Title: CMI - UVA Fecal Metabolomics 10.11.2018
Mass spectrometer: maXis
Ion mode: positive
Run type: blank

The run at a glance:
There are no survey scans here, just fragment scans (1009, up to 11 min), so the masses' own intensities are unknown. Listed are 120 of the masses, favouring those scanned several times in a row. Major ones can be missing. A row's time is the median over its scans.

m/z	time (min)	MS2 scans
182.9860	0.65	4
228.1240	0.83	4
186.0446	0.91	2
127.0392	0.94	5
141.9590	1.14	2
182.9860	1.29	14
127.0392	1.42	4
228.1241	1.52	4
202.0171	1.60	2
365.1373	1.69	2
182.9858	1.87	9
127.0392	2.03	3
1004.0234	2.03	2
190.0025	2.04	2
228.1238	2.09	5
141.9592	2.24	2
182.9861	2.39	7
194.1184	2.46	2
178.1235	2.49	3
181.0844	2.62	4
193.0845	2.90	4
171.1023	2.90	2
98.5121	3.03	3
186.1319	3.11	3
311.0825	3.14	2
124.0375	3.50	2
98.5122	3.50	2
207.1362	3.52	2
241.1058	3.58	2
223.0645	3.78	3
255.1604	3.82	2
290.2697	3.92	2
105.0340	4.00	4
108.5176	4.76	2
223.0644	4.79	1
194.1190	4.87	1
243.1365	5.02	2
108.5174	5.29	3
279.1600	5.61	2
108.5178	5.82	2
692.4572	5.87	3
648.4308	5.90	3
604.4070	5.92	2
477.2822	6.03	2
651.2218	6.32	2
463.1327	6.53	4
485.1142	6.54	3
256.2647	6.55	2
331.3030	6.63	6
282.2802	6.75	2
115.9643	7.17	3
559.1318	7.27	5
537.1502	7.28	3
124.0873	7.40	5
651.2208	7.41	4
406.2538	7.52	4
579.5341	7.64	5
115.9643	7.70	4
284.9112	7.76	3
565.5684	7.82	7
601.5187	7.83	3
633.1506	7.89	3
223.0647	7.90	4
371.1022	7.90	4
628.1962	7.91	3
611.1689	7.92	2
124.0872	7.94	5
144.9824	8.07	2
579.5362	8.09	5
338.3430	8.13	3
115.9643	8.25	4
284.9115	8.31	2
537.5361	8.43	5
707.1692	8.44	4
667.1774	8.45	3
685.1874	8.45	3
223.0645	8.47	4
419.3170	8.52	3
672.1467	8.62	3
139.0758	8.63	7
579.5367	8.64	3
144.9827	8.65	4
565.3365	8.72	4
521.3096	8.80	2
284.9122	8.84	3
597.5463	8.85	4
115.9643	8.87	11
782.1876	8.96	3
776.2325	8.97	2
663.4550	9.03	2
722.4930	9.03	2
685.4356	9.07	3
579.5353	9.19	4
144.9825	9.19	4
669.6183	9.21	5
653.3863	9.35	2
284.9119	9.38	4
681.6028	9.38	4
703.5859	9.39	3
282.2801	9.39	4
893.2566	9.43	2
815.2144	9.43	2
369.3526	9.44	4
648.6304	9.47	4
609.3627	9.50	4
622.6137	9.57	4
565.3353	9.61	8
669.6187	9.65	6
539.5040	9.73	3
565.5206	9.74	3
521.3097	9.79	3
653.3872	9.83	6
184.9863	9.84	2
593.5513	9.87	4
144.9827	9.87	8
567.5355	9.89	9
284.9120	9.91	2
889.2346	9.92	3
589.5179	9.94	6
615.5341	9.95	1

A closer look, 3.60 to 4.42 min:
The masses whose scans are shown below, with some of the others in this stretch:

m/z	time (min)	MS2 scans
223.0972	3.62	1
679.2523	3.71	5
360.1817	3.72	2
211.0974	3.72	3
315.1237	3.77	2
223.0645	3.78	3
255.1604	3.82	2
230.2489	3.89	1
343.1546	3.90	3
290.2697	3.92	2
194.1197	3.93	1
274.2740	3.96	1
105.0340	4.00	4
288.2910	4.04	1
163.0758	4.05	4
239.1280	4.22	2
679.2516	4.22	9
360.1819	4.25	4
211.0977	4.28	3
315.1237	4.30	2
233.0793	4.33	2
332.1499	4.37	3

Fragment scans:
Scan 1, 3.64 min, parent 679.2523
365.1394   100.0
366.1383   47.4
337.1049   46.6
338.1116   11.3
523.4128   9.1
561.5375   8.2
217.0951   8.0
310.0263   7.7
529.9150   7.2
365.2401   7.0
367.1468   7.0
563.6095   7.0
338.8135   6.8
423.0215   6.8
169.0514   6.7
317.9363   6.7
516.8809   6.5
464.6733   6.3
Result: Tentative composition C36H35N6O8+.
Peak assignments:
- m/z 169.0514 C9H5N4+
- m/z 366.1383 C22H16N5O+

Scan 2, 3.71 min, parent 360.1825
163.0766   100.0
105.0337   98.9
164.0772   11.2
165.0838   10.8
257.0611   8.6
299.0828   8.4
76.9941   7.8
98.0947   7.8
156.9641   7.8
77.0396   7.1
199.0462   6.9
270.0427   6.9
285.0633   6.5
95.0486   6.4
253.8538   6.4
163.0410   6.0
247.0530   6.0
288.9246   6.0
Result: Ion formula C20H26NO5+; adduct and structure open. This scan alone may not settle the call.
Peak assignments:
- m/z 77.0396 C6H5+
- m/z 95.0486 C6H7O+
- m/z 105.0337 C7H5O+
- m/z 163.0766 C10H11O2+

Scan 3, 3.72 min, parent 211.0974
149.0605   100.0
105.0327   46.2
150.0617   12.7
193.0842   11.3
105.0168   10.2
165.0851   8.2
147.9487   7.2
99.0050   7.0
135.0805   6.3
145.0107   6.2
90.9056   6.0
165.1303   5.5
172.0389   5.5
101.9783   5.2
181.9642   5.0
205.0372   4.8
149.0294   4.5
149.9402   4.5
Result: [M+H]+ of C11H14O4, probably 2-(2-Hydroxyethoxy)ethyl benzoate, O=C(OCCOCCO)c1ccccc1. This scan alone may not settle the call.
Peak assignments:
- m/z 105.0327 C7H5O+ benzoyl
- m/z 135.0805 C9H11O+ loss of C2H4O3
- m/z 149.0605 C9H9O2+ (*CCOC(=O)c1ccccc1)
Possible structures for C11H14O4 [M+H]+ (probability):
- 2-(2-Hydroxyethoxy)ethyl benzoate, O=C(OCCOCCO)c1ccccc1: 0.77
- something else: 0.23

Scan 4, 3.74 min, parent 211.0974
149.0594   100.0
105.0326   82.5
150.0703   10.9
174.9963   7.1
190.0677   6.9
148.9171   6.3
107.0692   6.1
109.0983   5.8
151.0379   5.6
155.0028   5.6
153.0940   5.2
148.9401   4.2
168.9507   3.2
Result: [M+H]+ of C11H14O4, probably 2-(2-Hydroxyethoxy)ethyl benzoate, O=C(OCCOCCO)c1ccccc1. This scan alone may not settle the call.
Peak assignments:
- m/z 105.0326 C7H5O+ benzoyl
- m/z 149.0594 C9H9O2+ (*CCOC(=O)c1ccccc1)
Possible structures for C11H14O4 [M+H]+ (probability):
- 2-(2-Hydroxyethoxy)ethyl benzoate, O=C(OCCOCCO)c1ccccc1: 0.77
- something else: 0.23

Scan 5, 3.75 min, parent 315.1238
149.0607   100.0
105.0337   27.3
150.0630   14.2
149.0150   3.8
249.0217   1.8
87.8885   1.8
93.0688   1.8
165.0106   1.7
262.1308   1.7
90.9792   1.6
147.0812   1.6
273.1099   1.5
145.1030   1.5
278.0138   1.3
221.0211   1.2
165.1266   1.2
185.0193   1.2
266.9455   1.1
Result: [M+H]+ of C18H18O5, probably Diethylene glycol dibenzoate, O=C(OCCOCCOC(=O)c1ccccc1)c1ccccc1. This scan alone may not settle the call.
Peak assignments:
- m/z 105.0337 C7H5O+ benzoyl
- m/z 149.0607 C9H9O2+ (*CCOC(=O)c1ccccc1)
Possible structures for C18H18O5 [M+H]+ (probability):
- Diethylene glycol dibenzoate, O=C(OCCOCCOC(=O)c1ccccc1)c1ccccc1: 0.87
- something else: 0.13

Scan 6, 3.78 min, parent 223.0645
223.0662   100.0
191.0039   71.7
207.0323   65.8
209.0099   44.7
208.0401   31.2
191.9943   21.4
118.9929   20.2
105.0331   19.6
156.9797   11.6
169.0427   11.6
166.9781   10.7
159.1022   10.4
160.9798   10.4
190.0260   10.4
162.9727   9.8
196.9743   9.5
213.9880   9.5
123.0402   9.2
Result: Tentative composition C9H19S3+. This scan alone may not settle the call. Some main peaks are unassigned, so the spectrum may be mixed.

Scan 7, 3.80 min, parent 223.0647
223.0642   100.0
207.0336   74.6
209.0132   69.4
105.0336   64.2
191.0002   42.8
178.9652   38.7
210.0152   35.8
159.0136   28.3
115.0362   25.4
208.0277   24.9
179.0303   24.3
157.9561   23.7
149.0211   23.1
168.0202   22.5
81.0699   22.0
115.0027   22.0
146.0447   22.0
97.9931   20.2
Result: Tentative composition C9H19S3+. This scan alone may not settle the call. Some main peaks are unassigned, so the spectrum may be mixed.

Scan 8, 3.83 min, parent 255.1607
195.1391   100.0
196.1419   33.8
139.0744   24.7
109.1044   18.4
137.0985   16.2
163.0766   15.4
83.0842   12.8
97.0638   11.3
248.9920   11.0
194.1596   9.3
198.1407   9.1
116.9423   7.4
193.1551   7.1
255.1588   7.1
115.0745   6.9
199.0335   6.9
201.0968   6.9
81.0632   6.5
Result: Tentative composition C14H23O4+.
Peak assignments:
- m/z 97.0638 C6H9O+
- m/z 115.0745 C6H11O2+
- m/z 139.0744 C8H11O2+
- m/z 195.1391 C12H19O2+ loss of C2H4O2
- m/z 255.1588 C14H23O4+ (precursor)

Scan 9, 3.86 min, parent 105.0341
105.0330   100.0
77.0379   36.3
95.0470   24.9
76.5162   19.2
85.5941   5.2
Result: Tentative composition C7H5O+. This scan alone may not settle the call.

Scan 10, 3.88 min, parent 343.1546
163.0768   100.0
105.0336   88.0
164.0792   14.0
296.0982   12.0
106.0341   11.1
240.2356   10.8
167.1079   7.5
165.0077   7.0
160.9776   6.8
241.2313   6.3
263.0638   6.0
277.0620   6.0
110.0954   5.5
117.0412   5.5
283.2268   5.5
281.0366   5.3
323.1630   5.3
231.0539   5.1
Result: Tentatively Di(propylene glycol) dibenzoate, CC(COCC(C)OC(=O)c1ccccc1)OC(=O)c1ccccc1 or a related isomer (C20H22O5, [M+H]+). This scan alone may not settle the call.
Peak assignments:
- m/z 105.0336 C7H5O+
- m/z 163.0768 C10H11O2+
- m/z 167.1079 C10H15O2+
Possible structures for C20H22O5 [M+H]+ (probability):
- Di(propylene glycol) dibenzoate, CC(COCC(C)OC(=O)c1ccccc1)OC(=O)c1ccccc1: 0.32
- 2-(2-benzoyloxypropoxy)propyl benzoate, CC(COC(=O)c1ccccc1)OCC(C)OC(=O)c1ccccc1: 0.21
- 3-(3-benzoyloxypropoxy)propyl benzoate, O=C(OCCCOCCCOC(=O)c1ccccc1)c1ccccc1: 0.08
- something else: 0.39

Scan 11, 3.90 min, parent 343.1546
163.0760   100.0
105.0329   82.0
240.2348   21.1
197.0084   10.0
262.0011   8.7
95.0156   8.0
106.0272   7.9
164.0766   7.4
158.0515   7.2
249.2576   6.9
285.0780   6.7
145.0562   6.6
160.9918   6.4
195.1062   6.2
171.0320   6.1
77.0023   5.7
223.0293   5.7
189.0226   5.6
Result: Likely Di(propylene glycol) dibenzoate, CC(COCC(C)OC(=O)c1ccccc1)OC(=O)c1ccccc1 or a close isomer (C20H22O5, [M+H]+). Likely class: Benzene and substituted derivatives.
Peak assignments:
- m/z 105.0329 C7H5O+
- m/z 163.0760 C10H11O2+
- m/z 285.0780 C16H13O5+ loss of C4H10
Possible structures for C20H22O5 [M+H]+ (probability):
- Di(propylene glycol) dibenzoate, CC(COCC(C)OC(=O)c1ccccc1)OC(=O)c1ccccc1: 0.43
- 3-(3-benzoyloxypropoxy)propyl benzoate, O=C(OCCCOCCCOC(=O)c1ccccc1)c1ccccc1: 0.10
- 2-(2-benzoyloxypropoxy)propyl benzoate, CC(COC(=O)c1ccccc1)OCC(C)OC(=O)c1ccccc1: 0.06
- something else: 0.41

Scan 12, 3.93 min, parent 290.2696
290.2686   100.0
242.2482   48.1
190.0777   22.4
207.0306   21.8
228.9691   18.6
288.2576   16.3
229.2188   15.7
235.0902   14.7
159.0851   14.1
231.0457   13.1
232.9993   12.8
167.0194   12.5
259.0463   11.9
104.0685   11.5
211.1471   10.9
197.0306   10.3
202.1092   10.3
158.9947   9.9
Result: Tentative composition C16H36NO3+. Some main peaks are unassigned, so the spectrum may be mixed.

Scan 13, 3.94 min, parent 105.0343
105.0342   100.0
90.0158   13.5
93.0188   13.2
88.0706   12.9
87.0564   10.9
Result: Tentative composition C7H5O+. May be an in-source fragment.

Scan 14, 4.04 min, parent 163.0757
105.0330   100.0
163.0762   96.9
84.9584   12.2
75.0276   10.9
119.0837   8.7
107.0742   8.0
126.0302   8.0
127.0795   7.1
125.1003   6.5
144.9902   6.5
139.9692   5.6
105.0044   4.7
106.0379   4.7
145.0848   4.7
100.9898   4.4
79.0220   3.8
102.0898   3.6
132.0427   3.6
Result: Tentative composition C10H11O2+.
Peak assignments:
- m/z 105.0330 C7H5O+ loss of C3H6O
- m/z 163.0762 C10H11O2+ (precursor)
Possible structures for C10H10O2 [M+H]+ (probability):
- 1-(7-methoxycyclohepta-1,3,4,6-tetraen-1-yl)ethanone, COC1=CC=C=CC=C1C(C)=O: 0.12
- Benzoylacetone, CC(=O)CC(=O)c1ccccc1: 0.08
- 1-hexa-1,3,5-triynoxybutan-2-ol, C#CC#CC#COCC(O)CC: 0.07
- Allyl benzoate, C=CCOC(=O)c1ccccc1: 0.06
- something else: 0.67

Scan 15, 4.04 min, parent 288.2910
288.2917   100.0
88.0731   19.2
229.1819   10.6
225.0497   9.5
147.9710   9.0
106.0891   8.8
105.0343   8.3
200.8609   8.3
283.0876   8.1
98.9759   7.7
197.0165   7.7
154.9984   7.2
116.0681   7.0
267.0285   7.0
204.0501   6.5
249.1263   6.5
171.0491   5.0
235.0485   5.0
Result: Tentative composition C17H38NO2+.

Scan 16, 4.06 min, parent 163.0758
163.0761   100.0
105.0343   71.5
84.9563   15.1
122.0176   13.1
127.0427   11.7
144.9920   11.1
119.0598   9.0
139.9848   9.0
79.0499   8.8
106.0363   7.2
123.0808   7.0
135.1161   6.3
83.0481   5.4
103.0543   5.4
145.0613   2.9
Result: Ion C10H11O2+, likely [M+H]+ of C10H10O2; structure open.

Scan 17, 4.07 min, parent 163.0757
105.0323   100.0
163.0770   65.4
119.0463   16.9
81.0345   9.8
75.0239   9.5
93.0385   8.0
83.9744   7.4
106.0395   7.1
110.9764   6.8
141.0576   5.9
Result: Ion formula C10H11O2+; adduct and structure open. This scan alone may not settle the call.

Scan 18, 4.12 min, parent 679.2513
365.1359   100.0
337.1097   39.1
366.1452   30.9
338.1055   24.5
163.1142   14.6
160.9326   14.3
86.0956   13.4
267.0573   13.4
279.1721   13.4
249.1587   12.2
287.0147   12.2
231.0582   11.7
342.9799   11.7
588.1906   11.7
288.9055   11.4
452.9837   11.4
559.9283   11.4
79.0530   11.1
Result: Mass differences fit C3H9NO2 to 588.1906. Small ions: 86.0956 C5H12N+. No confident formula. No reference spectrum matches.

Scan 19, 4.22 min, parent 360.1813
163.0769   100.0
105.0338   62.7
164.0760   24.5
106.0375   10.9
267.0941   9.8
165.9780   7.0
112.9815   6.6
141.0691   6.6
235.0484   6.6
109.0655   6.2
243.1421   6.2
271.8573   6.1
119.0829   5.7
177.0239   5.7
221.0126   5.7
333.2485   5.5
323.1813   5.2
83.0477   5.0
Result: Ion formula C20H26NO5+; adduct and structure open. This scan alone may not settle the call.

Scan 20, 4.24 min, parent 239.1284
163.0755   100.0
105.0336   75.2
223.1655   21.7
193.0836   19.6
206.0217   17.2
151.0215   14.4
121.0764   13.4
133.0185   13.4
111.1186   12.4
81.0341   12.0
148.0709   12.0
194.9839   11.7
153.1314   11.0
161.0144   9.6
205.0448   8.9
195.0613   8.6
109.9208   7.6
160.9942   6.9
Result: Tentative composition C13H19O4+.
Peak assignments:
- m/z 81.0341 C5H5O+
- m/z 105.0336 C7H5O+
- m/z 163.0755 C10H11O2+ loss of C3H8O2
Possible structures for C13H18O4 [M+H]+ (probability):
- 2-(2-hydroxypropoxy)propyl benzoate, CC(O)COC(C)COC(=O)c1ccccc1: 0.08
- 2-(1-hydroxypropan-2-yloxy)propyl benzoate, CC(CO)OC(C)COC(=O)c1ccccc1: 0.03
- 1-(2-hydroxypropoxy)propan-2-yl benzoate, CC(O)COCC(C)OC(=O)c1ccccc1: 0.03
- something else: 0.86

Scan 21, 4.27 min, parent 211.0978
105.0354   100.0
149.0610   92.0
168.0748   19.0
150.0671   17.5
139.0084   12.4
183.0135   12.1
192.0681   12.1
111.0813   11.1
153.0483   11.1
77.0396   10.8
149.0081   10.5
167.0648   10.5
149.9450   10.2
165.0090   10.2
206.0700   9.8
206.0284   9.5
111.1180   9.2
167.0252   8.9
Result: Ion C11H15O4+, likely [M+H]+ of C11H14O4; structure open. Some main peaks are unassigned, so the spectrum may be mixed.

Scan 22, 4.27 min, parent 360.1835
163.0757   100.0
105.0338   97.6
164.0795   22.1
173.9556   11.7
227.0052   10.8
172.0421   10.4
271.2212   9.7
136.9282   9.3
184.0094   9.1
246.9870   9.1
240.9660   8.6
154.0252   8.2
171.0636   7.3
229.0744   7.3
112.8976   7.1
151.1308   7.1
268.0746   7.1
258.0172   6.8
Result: Tentative composition C20H26NO5+.
Peak assignments:
- m/z 105.0338 C7H5O+
- m/z 163.0757 C10H11O2+

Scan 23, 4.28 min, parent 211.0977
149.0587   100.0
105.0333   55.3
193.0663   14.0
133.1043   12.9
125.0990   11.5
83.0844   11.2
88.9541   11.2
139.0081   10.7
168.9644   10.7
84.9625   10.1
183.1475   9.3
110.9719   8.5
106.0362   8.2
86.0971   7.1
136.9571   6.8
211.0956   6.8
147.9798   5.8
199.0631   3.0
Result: [M+H]+ of C11H14O4; best candidate, uncertain: 2-(2-Hydroxyethoxy)ethyl benzoate, O=C(OCCOCCO)c1ccccc1.
Peak assignments:
- m/z 105.0333 C7H5O+
- m/z 149.0587 C9H9O2+ loss of C2H6O2
- m/z 211.0956 C11H15O4+ (precursor)
Possible structures for C11H14O4 [M+H]+ (probability):
- 2-(2-Hydroxyethoxy)ethyl benzoate, O=C(OCCOCCO)c1ccccc1: 0.58
- something else: 0.42

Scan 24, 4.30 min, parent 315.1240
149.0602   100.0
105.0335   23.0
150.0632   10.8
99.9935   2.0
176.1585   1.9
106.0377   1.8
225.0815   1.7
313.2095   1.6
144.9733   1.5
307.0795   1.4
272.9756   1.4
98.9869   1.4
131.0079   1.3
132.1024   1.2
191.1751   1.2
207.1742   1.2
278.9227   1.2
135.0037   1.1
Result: Tentatively Diethylene glycol dibenzoate, O=C(OCCOCCOC(=O)c1ccccc1)c1ccccc1 or a related isomer (C18H18O5, [M+H]+). This scan alone may not settle the call.
Peak assignments:
- m/z 105.0335 C7H5O+
- m/z 149.0602 C9H9O2+
Possible structures for C18H18O5 [M+H]+ (probability):
- Diethylene glycol dibenzoate, O=C(OCCOCCOC(=O)c1ccccc1)c1ccccc1: 0.46
- something else: 0.54

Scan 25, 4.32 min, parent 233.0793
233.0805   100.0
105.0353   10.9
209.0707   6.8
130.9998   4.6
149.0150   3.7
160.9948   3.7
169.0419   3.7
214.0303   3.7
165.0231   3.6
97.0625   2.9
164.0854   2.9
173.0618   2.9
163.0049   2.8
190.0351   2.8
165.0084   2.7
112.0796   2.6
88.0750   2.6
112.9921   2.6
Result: Tentative composition C11H14NaO4+.

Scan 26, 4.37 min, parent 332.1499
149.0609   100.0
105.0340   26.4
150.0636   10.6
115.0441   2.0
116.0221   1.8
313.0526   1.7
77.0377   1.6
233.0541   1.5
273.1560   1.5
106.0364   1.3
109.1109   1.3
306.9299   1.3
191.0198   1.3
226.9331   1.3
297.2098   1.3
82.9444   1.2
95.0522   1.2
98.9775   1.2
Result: C18H18O5, seen as [M+NH4]+; assigned to Diethylene glycol dibenzoate, O=C(OCCOCCOC(=O)c1ccccc1)c1ccccc1. Likely class: Benzene and substituted derivatives. This scan alone may not settle the call.
Peak assignments:
- m/z 105.0340 C7H5O+ benzoyl
- m/z 149.0609 C9H9O2+ (*CCOC(=O)c1ccccc1)
Possible structures for C18H18O5 [M+NH4]+ (probability):
- Diethylene glycol dibenzoate, O=C(OCCOCCOC(=O)c1ccccc1)c1ccccc1: 0.91
- something else: 0.09

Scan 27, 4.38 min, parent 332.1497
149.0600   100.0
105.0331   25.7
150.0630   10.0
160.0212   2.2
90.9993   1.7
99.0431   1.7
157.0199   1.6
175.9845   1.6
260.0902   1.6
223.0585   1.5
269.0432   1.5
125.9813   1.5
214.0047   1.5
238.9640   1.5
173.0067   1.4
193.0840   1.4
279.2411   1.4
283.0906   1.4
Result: C18H18O5, seen as [M+NH4]+; assigned to Diethylene glycol dibenzoate, O=C(OCCOCCOC(=O)c1ccccc1)c1ccccc1. Likely class: Benzene and substituted derivatives. This scan alone may not settle the call.
Peak assignments:
- m/z 105.0331 C7H5O+ benzoyl
- m/z 149.0600 C9H9O2+ (*CCOC(=O)c1ccccc1)
Possible structures for C18H18O5 [M+NH4]+ (probability):
- Diethylene glycol dibenzoate, O=C(OCCOCCOC(=O)c1ccccc1)c1ccccc1: 0.91
- something else: 0.09

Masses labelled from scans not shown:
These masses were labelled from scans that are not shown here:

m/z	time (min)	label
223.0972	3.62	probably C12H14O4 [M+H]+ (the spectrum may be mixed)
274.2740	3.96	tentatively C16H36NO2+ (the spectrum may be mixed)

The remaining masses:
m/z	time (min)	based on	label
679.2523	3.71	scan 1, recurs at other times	tentatively C36H35N6O8+ (perhaps background, or a peak's tail)
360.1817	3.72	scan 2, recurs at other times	probably C20H26NO5+ (perhaps background, or a peak's tail)
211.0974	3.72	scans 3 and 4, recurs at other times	likely 2-(2-Hydroxyethoxy)ethyl benzoate, C11H14O4 [M+H]+, usually a lab contaminant (perhaps background, or a peak's tail)
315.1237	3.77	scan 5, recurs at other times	likely Diethylene glycol dibenzoate, C18H18O5 [M+H]+, usually a lab contaminant (perhaps background, or a peak's tail)
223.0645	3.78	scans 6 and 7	tentatively C9H19S3+ (the spectrum may be mixed)
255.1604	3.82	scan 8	tentatively C14H23O4+
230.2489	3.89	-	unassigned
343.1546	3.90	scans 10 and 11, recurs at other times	likely Di(propylene glycol) dibenzoate or an isomer, C20H22O5 [M+H]+, usually a lab contaminant (perhaps background, or a peak's tail)
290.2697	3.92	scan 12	tentatively C16H36NO3+ (the spectrum may be mixed)
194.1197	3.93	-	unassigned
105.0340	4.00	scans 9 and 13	tentatively C7H5O+
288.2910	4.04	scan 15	tentatively C17H38NO2+
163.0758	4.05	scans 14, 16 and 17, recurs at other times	probably C10H10O2 [M+H]+ (perhaps background, or a peak's tail)
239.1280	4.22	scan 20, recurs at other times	tentatively C13H19O4+ (perhaps background, or a peak's tail)
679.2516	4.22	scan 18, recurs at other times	unassigned (perhaps background, or a peak's tail)
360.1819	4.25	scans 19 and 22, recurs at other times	probably C20H26NO5+ (perhaps background, or a peak's tail)
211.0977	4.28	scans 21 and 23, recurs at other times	tentatively 2-(2-Hydroxyethoxy)ethyl benzoate, C11H14O4 [M+H]+, usually a lab contaminant (perhaps background, or a peak's tail)
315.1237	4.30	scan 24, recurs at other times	tentatively Diethylene glycol dibenzoate or an isomer, C18H18O5 [M+H]+, usually a lab contaminant (perhaps background, or a peak's tail)
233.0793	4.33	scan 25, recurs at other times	tentatively C11H14NaO4+ (perhaps background, or a peak's tail)
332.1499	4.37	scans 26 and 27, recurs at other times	likely Diethylene glycol dibenzoate, C18H18O5 [M+NH4]+, usually a lab contaminant (perhaps background, or a peak's tail)